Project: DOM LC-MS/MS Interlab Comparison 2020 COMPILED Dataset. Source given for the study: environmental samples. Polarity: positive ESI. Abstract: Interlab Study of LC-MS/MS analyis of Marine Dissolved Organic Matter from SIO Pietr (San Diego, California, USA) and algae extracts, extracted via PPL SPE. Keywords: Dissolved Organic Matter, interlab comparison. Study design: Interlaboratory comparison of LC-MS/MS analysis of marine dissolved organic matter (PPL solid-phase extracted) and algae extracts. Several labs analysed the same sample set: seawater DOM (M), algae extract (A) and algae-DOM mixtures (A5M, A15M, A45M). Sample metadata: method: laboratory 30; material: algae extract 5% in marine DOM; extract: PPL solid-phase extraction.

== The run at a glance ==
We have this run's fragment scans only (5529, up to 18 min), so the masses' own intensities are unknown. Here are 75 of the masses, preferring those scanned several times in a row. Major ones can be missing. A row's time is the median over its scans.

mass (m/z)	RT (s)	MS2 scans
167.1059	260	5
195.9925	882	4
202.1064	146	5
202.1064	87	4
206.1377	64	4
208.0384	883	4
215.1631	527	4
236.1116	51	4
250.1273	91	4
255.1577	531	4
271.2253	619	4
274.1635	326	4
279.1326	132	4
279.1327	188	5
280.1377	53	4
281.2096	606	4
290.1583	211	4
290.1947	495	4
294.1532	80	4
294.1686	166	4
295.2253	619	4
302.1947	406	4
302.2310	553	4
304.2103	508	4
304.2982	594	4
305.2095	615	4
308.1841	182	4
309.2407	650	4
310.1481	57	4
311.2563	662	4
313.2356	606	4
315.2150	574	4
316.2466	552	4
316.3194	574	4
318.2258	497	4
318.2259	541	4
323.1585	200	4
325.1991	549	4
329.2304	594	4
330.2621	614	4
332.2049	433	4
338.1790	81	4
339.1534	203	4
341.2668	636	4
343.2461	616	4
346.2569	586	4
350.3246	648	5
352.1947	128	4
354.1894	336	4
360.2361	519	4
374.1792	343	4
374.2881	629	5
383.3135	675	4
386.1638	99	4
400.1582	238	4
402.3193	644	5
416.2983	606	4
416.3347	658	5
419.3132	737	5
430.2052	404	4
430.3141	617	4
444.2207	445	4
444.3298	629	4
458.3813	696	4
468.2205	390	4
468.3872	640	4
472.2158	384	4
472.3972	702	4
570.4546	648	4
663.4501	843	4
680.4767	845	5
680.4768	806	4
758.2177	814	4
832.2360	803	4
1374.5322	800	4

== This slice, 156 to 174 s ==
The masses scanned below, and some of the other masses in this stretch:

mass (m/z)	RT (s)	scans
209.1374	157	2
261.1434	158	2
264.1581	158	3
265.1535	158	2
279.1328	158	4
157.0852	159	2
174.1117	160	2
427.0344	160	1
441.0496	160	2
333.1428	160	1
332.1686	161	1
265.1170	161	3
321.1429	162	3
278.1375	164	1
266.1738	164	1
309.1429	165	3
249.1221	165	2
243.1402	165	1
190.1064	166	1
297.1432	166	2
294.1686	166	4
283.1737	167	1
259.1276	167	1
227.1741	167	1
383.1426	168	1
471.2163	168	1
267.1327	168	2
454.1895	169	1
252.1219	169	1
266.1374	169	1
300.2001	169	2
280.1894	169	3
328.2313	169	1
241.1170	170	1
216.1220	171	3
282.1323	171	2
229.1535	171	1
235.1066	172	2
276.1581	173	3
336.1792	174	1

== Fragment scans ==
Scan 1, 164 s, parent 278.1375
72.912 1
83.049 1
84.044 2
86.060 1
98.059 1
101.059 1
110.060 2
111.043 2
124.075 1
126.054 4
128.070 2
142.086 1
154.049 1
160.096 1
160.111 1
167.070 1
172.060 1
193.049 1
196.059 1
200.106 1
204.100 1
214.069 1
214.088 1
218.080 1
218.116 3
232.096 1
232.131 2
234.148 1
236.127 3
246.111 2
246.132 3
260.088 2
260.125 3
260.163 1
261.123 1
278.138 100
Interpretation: Ion formula C15H20NO4+; adduct and structure open. Estimated probability 1.00.
Peaks:
  83.049: C5H7O+
  84.044: C4H6NO+
  86.060: C4H8NO+
  98.059: C5H8NO+
  101.059: C5H9O2+
  110.060: C6H8NO+
  111.043: C6H7O2+
  124.075: C7H10NO+
  126.054: C6H8NO2+
  128.070: C6H10NO2+
  142.086: C7H12NO2+
  154.049: C7H8NO3+
  160.096: C7H14NO3+
  160.111: C11H14N+
  167.070: C9H11O3+
  172.060: C7H10NO4+
  193.049: C10H9O4+ (loss of C5H11N)
  196.059: C9H10NO4+ (loss of C6H10)
  200.106: C13H14NO+ (loss of C2H6O3)
  204.100: C12H14NO2+ (loss of C3H6O2)
  218.080: C12H12NO3+ (loss of C3H8O)
  218.116: C13H16NO2+ (loss of C2H4O2)
  232.096: C13H14NO3+ (loss of C2H6O)
  232.131: C14H18NO2+ (loss of CH2O2)
  234.148: C14H20NO2+ (loss of CO2)
  236.127: C13H18NO3+ (loss of C2H2O)
  246.111: C14H16NO3+ (loss of CH4O)
  278.138: precursor

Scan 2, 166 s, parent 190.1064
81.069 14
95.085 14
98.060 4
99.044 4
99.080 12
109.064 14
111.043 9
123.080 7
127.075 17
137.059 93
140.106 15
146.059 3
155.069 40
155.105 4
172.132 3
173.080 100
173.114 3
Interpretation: Ion formula C8H16NO4+; adduct and structure open. Estimated probability 1.00.
Peaks:
  81.069: C6H9+
  95.085: C7H11+ (loss of CH5NO4)
  99.044: C5H7O2+ (loss of C3H9NO2)
  99.080: C6H11O+ (loss of C2H5NO3)
  109.064: C7H9O+
  111.043: C6H7O2+
  127.075: C7H11O2+ (loss of CH5NO2)
  137.059: C8H9O2+ (loss of 2 H2O + NH3)
  155.069: C8H11O3+ (loss of H2O + NH3)
  173.080: C8H13O4+ (loss of NH3)

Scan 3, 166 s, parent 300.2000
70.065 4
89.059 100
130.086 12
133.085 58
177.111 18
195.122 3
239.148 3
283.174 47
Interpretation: [M+NH4]+ of C12H26O7: Hexaethylene glycol, OCCOCCOCCOCCOCCOCCO. Estimated probability 0.94. Likely class: Organooxygen compounds.
Peaks:
  89.059: C4H9O2+ (piece *CCOCCO)
  133.085: C6H13O3+ (piece *CCOCCOCCO)
  283.174: C12H27O7+ (loss of NH3)
Possible structures for C12H26O7 [M+NH4]+ (probability):
  Hexaethylene glycol, OCCOCCOCCOCCOCCOCCO (0.94)
  something else (0.06)

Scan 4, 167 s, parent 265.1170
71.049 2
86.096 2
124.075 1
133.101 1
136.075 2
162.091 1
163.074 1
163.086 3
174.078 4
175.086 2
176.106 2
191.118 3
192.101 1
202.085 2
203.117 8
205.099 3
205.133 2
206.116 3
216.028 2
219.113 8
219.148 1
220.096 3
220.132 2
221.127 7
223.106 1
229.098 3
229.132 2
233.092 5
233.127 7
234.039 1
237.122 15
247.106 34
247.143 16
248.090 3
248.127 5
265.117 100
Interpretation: Ion formula C13H17N2O4+; adduct and structure open. Estimated probability 0.99.
Peaks:
  71.049: C4H7O+
  86.096: C5H12N+
  124.075: C7H10NO+
  136.075: C8H10NO+
  163.086: C9H11N2O+
  174.078: C10H10N2O+•
  175.086: C10H11N2O+ (loss of C3H6O3)
  176.106: C11H14NO+ (loss of C2H3NO3)
  202.085: C12H12NO2+ (loss of CH5NO2)
  203.117: C12H15N2O+ (loss of CH2O3)
  206.116: C12H16NO2+ (loss of CHNO2)
  220.096: C12H14NO3+ (loss of CH3NO)
  221.127: C12H17N2O2+ (loss of CO2)
  233.092: C12H13N2O3+ (loss of CH4O)
  237.122: C12H17N2O3+ (loss of CO)
  247.106: C13H15N2O3+ (loss of H2O)
  248.090: C13H14NO4+ (loss of NH3)
  265.117: precursor

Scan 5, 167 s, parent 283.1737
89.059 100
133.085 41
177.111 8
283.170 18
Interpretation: Comes out with scan 3, and the two masses fit one molecule, C12H26O7, as [M+NH4]+ there and [M+H]+ here. Neutral formula C12H26O7 ([M+H]+); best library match Hexaethylene glycol, SMILES OCCOCCOCCOCCOCCOCCO. Regioisomers cannot be ruled out by MS2. (Organooxygen compounds).
Peaks:
  89.059: C4H9O2+ (piece *CCOCCO)
  133.085: C6H13O3+ (piece *CCOCCOCCO)
  177.111: C8H17O4+ (piece *CCOCCOCCOCCO)

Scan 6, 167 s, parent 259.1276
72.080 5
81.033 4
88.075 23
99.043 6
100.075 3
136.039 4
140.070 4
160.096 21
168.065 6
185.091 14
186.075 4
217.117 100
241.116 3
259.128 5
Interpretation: Ion C11H19N2O5+, likely [M+H]+ of C11H18N2O5; structure open. Estimated probability 0.90.
Peaks:
  72.080: C4H10N+
  88.075: C4H10NO+
  99.043: C5H7O2+
  160.096: C7H14NO3+ (loss of C4H5NO2)
  168.065: C8H10NO3+ (loss of C3H9NO2)
  185.091: C8H13N2O3+ (loss of C3H6O2)
  186.075: C8H12NO4+ (loss of C3H7NO)
  217.117: C9H17N2O4+ (loss of C2H2O)
  259.128: precursor

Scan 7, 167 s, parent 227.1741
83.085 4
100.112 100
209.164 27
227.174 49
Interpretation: Ion formula C12H23N2O2+; adduct and structure open. Estimated probability 1.00.
Peaks:
  83.085: C6H11+
  100.112: C6H14N+
  209.164: C12H21N2O+ (loss of H2O)
  227.174: precursor

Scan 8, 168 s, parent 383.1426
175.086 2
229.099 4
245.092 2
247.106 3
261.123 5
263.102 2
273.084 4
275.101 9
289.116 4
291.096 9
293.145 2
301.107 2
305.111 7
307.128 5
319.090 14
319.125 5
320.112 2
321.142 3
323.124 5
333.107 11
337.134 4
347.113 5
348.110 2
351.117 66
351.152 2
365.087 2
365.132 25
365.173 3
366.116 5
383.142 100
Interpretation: Ion C17H23N2O8+, likely [M+H]+ of C17H22N2O8; structure open. Estimated probability 0.94.
Peaks:
  247.106: C13H15N2O3+
  261.123: C14H17N2O3+
  275.101: C14H15N2O4+
  289.116: C15H17N2O4+ (loss of C2H6O4)
  291.096: C14H15N2O5+ (loss of C3H8O3)
  305.111: C15H17N2O5+ (loss of C2H6O3)
  307.128: C15H19N2O5+ (loss of C2H4O3)
  319.090: C15H15N2O6+
  321.142: C16H21N2O5+ (loss of CH2O3)
  333.107: C16H17N2O6+
  351.117: C16H19N2O7+ (loss of CH4O)
  365.132: C17H21N2O7+ (loss of H2O)
  366.116: C17H20NO8+ (loss of NH3)
  383.142: precursor

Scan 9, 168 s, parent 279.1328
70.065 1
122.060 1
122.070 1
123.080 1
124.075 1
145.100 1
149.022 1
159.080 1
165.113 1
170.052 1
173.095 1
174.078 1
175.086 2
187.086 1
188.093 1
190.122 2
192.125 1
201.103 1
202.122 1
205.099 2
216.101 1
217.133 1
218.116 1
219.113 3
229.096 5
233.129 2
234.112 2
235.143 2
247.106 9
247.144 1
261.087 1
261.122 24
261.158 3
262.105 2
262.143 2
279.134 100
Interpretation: Ion formula C14H19N2O4+; adduct and structure open. Estimated probability 0.91.
Peaks:
  122.060: C7H8NO+
  124.075: C7H10NO+
  149.022: C8H5O3+
  159.080: C11H11O+
  175.086: C10H11N2O+
  187.086: C11H11N2O+ (loss of C3H8O3)
  190.122: C12H16NO+ (loss of C2H3NO3)
  216.101: C13H14NO2+ (loss of CH5NO2)
  229.096: C13H13N2O2+
  234.112: C13H16NO3+ (loss of CH3NO)
  235.143: C13H19N2O2+ (loss of CO2)
  247.106: C13H15N2O3+ (loss of CH4O)
  261.122: C14H17N2O3+ (loss of H2O)
  262.105: C14H16NO4+ (loss of NH3)
  279.134: precursor

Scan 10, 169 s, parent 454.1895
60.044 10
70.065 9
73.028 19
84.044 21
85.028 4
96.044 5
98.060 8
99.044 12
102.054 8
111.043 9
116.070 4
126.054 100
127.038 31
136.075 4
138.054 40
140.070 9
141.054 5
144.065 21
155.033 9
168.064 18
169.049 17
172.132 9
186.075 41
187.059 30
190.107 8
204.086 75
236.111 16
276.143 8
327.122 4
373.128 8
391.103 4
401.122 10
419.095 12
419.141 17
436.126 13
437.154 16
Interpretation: Ion C18H32NO12+, likely [M+H]+ of C18H31NO12; structure open. Estimated probability 0.95. Likely class: Organooxygen compounds.
Peaks:
  60.044: C2H6NO+
  70.065: C4H8N+
  73.028: C3H5O2+
  84.044: C4H6NO+
  85.028: C4H5O2+
  96.044: C5H6NO+
  98.060: C5H8NO+
  99.044: C5H7O2+
  102.054: C4H8NO2+
  111.043: C6H7O2+
  116.070: C5H10NO2+
  126.054: C6H8NO2+
  127.038: C6H7O3+
  136.075: C8H10NO+
  138.054: C7H8NO2+
  140.070: C7H10NO2+
  141.054: C7H9O3+
  144.065: C6H10NO3+
  155.033: C7H7O4+
  168.064: C8H10NO3+
  169.049: C8H9O4+
  172.132: C9H18NO2+
  186.075: C8H12NO4+
  187.059: C8H11O5+
  190.107: C8H16NO4+
  204.086: C8H14NO5+
  236.111: C9H18NO6+
  276.143: C12H22NO6+

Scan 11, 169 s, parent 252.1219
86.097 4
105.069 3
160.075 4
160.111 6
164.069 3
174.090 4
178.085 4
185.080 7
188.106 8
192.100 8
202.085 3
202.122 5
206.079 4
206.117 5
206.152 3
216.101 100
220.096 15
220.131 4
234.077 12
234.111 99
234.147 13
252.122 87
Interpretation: Ion formula C13H18NO4+; adduct and structure open. Estimated probability 1.00.
Peaks:
  86.097: C5H12N+
  160.075: C10H10NO+ (loss of C3H8O3)
  160.111: C11H14N+ (loss of C2H4O4)
  174.090: C11H12NO+ (loss of C2H6O3)
  178.085: C10H12NO2+ (loss of C3H6O2)
  185.080: C9H13O4+ (loss of C4H5N)
  188.106: C12H14NO+ (loss of CH2O2 + H2O)
  192.100: C11H14NO2+ (loss of C2H4O2)
  206.117: C12H16NO2+ (loss of CH2O2)
  216.101: C13H14NO2+ (loss of 2 H2O)
  220.096: C12H14NO3+ (loss of CH4O)
  234.111: C13H16NO3+ (loss of H2O)
  252.122: precursor

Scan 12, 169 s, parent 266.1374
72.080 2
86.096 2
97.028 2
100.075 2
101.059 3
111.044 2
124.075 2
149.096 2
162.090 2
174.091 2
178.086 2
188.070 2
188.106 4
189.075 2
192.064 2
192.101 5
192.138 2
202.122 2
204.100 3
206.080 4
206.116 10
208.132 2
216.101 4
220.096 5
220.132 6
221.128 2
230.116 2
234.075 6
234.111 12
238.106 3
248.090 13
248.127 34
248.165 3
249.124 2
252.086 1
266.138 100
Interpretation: Ion formula C14H20NO4+; adduct and structure open. Estimated probability 1.00.
Peaks:
  72.080: C4H10N+
  86.096: C5H12N+
  97.028: C5H5O2+
  100.075: C5H10NO+
  101.059: C5H9O2+
  111.044: C6H7O2+
  124.075: C7H10NO+
  149.096: C10H13O+
  162.090: C10H12NO+
  174.091: C11H12NO+ (loss of C3H8O3)
  178.086: C10H12NO2+ (loss of C4H8O2)
  188.070: C11H10NO2+
  188.106: C12H14NO+ (loss of C2H6O3)
  192.064: C10H10NO3+ (loss of C4H10O)
  192.101: C11H14NO2+ (loss of C3H6O2)
  192.138: C12H18NO+ (loss of C2H2O3)
  202.122: C13H16NO+ (loss of CH2O2 + H2O)
  204.100: C12H14NO2+ (loss of C2H6O2)
  206.080: C11H12NO3+ (loss of C3H8O)
  206.116: C12H16NO2+ (loss of C2H4O2)
  208.132: C12H18NO2+ (loss of C2H2O2)
  216.101: C13H14NO2+
  220.096: C12H14NO3+ (loss of C2H6O)
  220.132: C13H18NO2+ (loss of CH2O2)
  230.116: C14H16NO2+ (loss of 2 H2O)
  234.111: C13H16NO3+ (loss of CH4O)
  238.106: C12H16NO4+ (loss of C2H4)
  248.127: C14H18NO3+ (loss of H2O)
  266.138: precursor

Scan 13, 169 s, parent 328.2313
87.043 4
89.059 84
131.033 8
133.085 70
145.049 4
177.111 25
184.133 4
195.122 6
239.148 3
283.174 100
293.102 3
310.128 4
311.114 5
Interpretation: Ion C14H34NO7+, likely [M+NH4]+ of C14H30O7; structure open. Estimated probability 0.96. Likely class: Organooxygen compounds.
Peaks:
  89.059: C4H9O2+
  131.033: C5H7O4+
  133.085: C6H13O3+
  177.111: C8H17O4+
  195.122: C8H19O5+
  283.174: C12H27O7+ (loss of C2H7N)

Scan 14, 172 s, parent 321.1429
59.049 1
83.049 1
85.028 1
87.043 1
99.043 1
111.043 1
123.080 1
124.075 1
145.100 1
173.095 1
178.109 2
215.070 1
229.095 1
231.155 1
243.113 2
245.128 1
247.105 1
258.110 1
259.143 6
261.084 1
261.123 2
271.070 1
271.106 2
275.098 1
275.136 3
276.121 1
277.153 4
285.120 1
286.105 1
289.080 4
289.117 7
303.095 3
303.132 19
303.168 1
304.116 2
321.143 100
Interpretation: Ion formula C16H21N2O5+; adduct and structure open. Estimated probability 1.00.
Peaks:
  59.049: C3H7O+
  83.049: C5H7O+
  85.028: C4H5O2+
  87.043: C4H7O2+
  99.043: C5H7O2+
  111.043: C6H7O2+
  123.080: C8H11O+
  124.075: C7H10NO+
  145.100: C11H13+
  173.095: C12H13O+
  215.070: C13H11O3+
  229.095: C13H13N2O2+ (loss of C3H8O3)
  245.128: C14H17N2O2+ (loss of C2H4O3)
  259.143: C15H19N2O2+ (loss of CH2O3)
  261.123: C14H17N2O3+ (loss of C2H4O2)
  271.106: C15H15N2O3+
  276.121: C15H18NO4+ (loss of CH3NO)
  277.153: C15H21N2O3+ (loss of CO2)
  289.117: C15H17N2O4+ (loss of CH4O)
  303.132: C16H19N2O4+ (loss of H2O)
  304.116: C16H18NO5+ (loss of NH3)
  321.143: precursor

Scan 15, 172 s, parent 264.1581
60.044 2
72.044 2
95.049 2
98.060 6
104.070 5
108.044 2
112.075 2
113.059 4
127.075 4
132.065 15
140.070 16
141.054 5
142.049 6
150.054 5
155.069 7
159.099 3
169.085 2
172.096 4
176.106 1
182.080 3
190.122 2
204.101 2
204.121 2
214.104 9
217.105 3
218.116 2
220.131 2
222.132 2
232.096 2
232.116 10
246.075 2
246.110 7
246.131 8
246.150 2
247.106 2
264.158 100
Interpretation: Ion formula C15H22NO3+; adduct and structure open. Estimated probability 0.91.
Peaks:
  60.044: C2H6NO+
  72.044: C3H6NO+
  95.049: C6H7O+
  98.060: C5H8NO+
  104.070: C4H10NO2+
  108.044: C6H6NO+
  112.075: C6H10NO+
  113.059: C6H9O2+
  127.075: C7H11O2+
  132.065: C5H10NO3+
  140.070: C7H10NO2+
  141.054: C7H9O3+
  142.049: C6H8NO3+
  150.054: C8H8NO2+
  155.069: C8H11O3+
  169.085: C9H13O3+ (loss of C6H9N)
  172.096: C8H14NO3+ (loss of C7H8)
  176.106: C11H14NO+ (loss of C4H8O2)
  182.080: C9H12NO3+ (loss of C6H10)
  190.122: C12H16NO+ (loss of C3H6O2)
  204.101: C12H14NO2+ (loss of C3H8O)
  218.116: C13H16NO2+ (loss of C2H6O)
  220.131: C13H18NO2+ (loss of C2H4O)
  264.158: precursor

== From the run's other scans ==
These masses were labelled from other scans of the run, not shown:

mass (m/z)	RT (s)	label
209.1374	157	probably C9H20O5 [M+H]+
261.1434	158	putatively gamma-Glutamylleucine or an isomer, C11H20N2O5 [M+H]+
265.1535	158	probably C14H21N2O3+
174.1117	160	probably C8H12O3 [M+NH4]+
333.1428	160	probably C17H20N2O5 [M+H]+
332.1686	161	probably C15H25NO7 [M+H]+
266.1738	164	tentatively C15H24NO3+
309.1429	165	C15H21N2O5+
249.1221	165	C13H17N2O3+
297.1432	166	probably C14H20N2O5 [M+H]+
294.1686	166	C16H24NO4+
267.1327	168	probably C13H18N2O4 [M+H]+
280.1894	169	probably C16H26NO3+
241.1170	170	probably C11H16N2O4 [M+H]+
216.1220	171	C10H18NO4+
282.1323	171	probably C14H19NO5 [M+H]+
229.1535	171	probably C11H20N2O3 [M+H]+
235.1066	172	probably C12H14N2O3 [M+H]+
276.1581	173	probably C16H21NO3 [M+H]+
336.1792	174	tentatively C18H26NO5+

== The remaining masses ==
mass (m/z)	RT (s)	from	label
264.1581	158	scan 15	C15H22NO3+
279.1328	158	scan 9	C14H19N2O4+
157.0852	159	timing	probably [M+H]+ of the molecule that gives 174.1117 (C8H12O3)
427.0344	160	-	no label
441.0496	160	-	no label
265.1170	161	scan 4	C13H17N2O4+
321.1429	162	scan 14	C16H21N2O5+
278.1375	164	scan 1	C15H20NO4+
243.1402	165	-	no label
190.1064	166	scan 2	C8H16NO4+
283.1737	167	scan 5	putatively Hexaethylene glycol, C12H26O7 [M+H]+, usually a lab contaminant
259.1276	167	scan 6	probably C11H18N2O5 [M+H]+
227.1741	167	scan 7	C12H23N2O2+
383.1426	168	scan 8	probably C17H22N2O8 [M+H]+
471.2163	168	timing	probably [M+NH4]+ of the molecule that gives 454.1895 (C18H31NO12)
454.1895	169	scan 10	probably C18H31NO12 [M+H]+
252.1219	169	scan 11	C13H18NO4+
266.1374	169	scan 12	C14H20NO4+
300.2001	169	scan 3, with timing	probably [M+NH4]+ of the molecule that gives 283.1737 (putatively Hexaethylene glycol), usually a lab contaminant
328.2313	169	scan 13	probably C14H30O7 [M+NH4]+

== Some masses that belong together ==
- At 160 s, 2 masses probably come from one molecule, C8H12O3: 174.1117 [M+NH4]+ and 157.0852 [M+H]+.
- At 167 s, 2 masses probably come from one molecule, putatively Hexaethylene glycol (C12H26O7), usually a lab contaminant: 283.1737 [M+H]+ and 300.2001 [M+NH4]+.
- At 169 s, 2 masses probably come from one molecule, C18H31NO12: 454.1895 [M+H]+ and 471.2163 [M+NH4]+.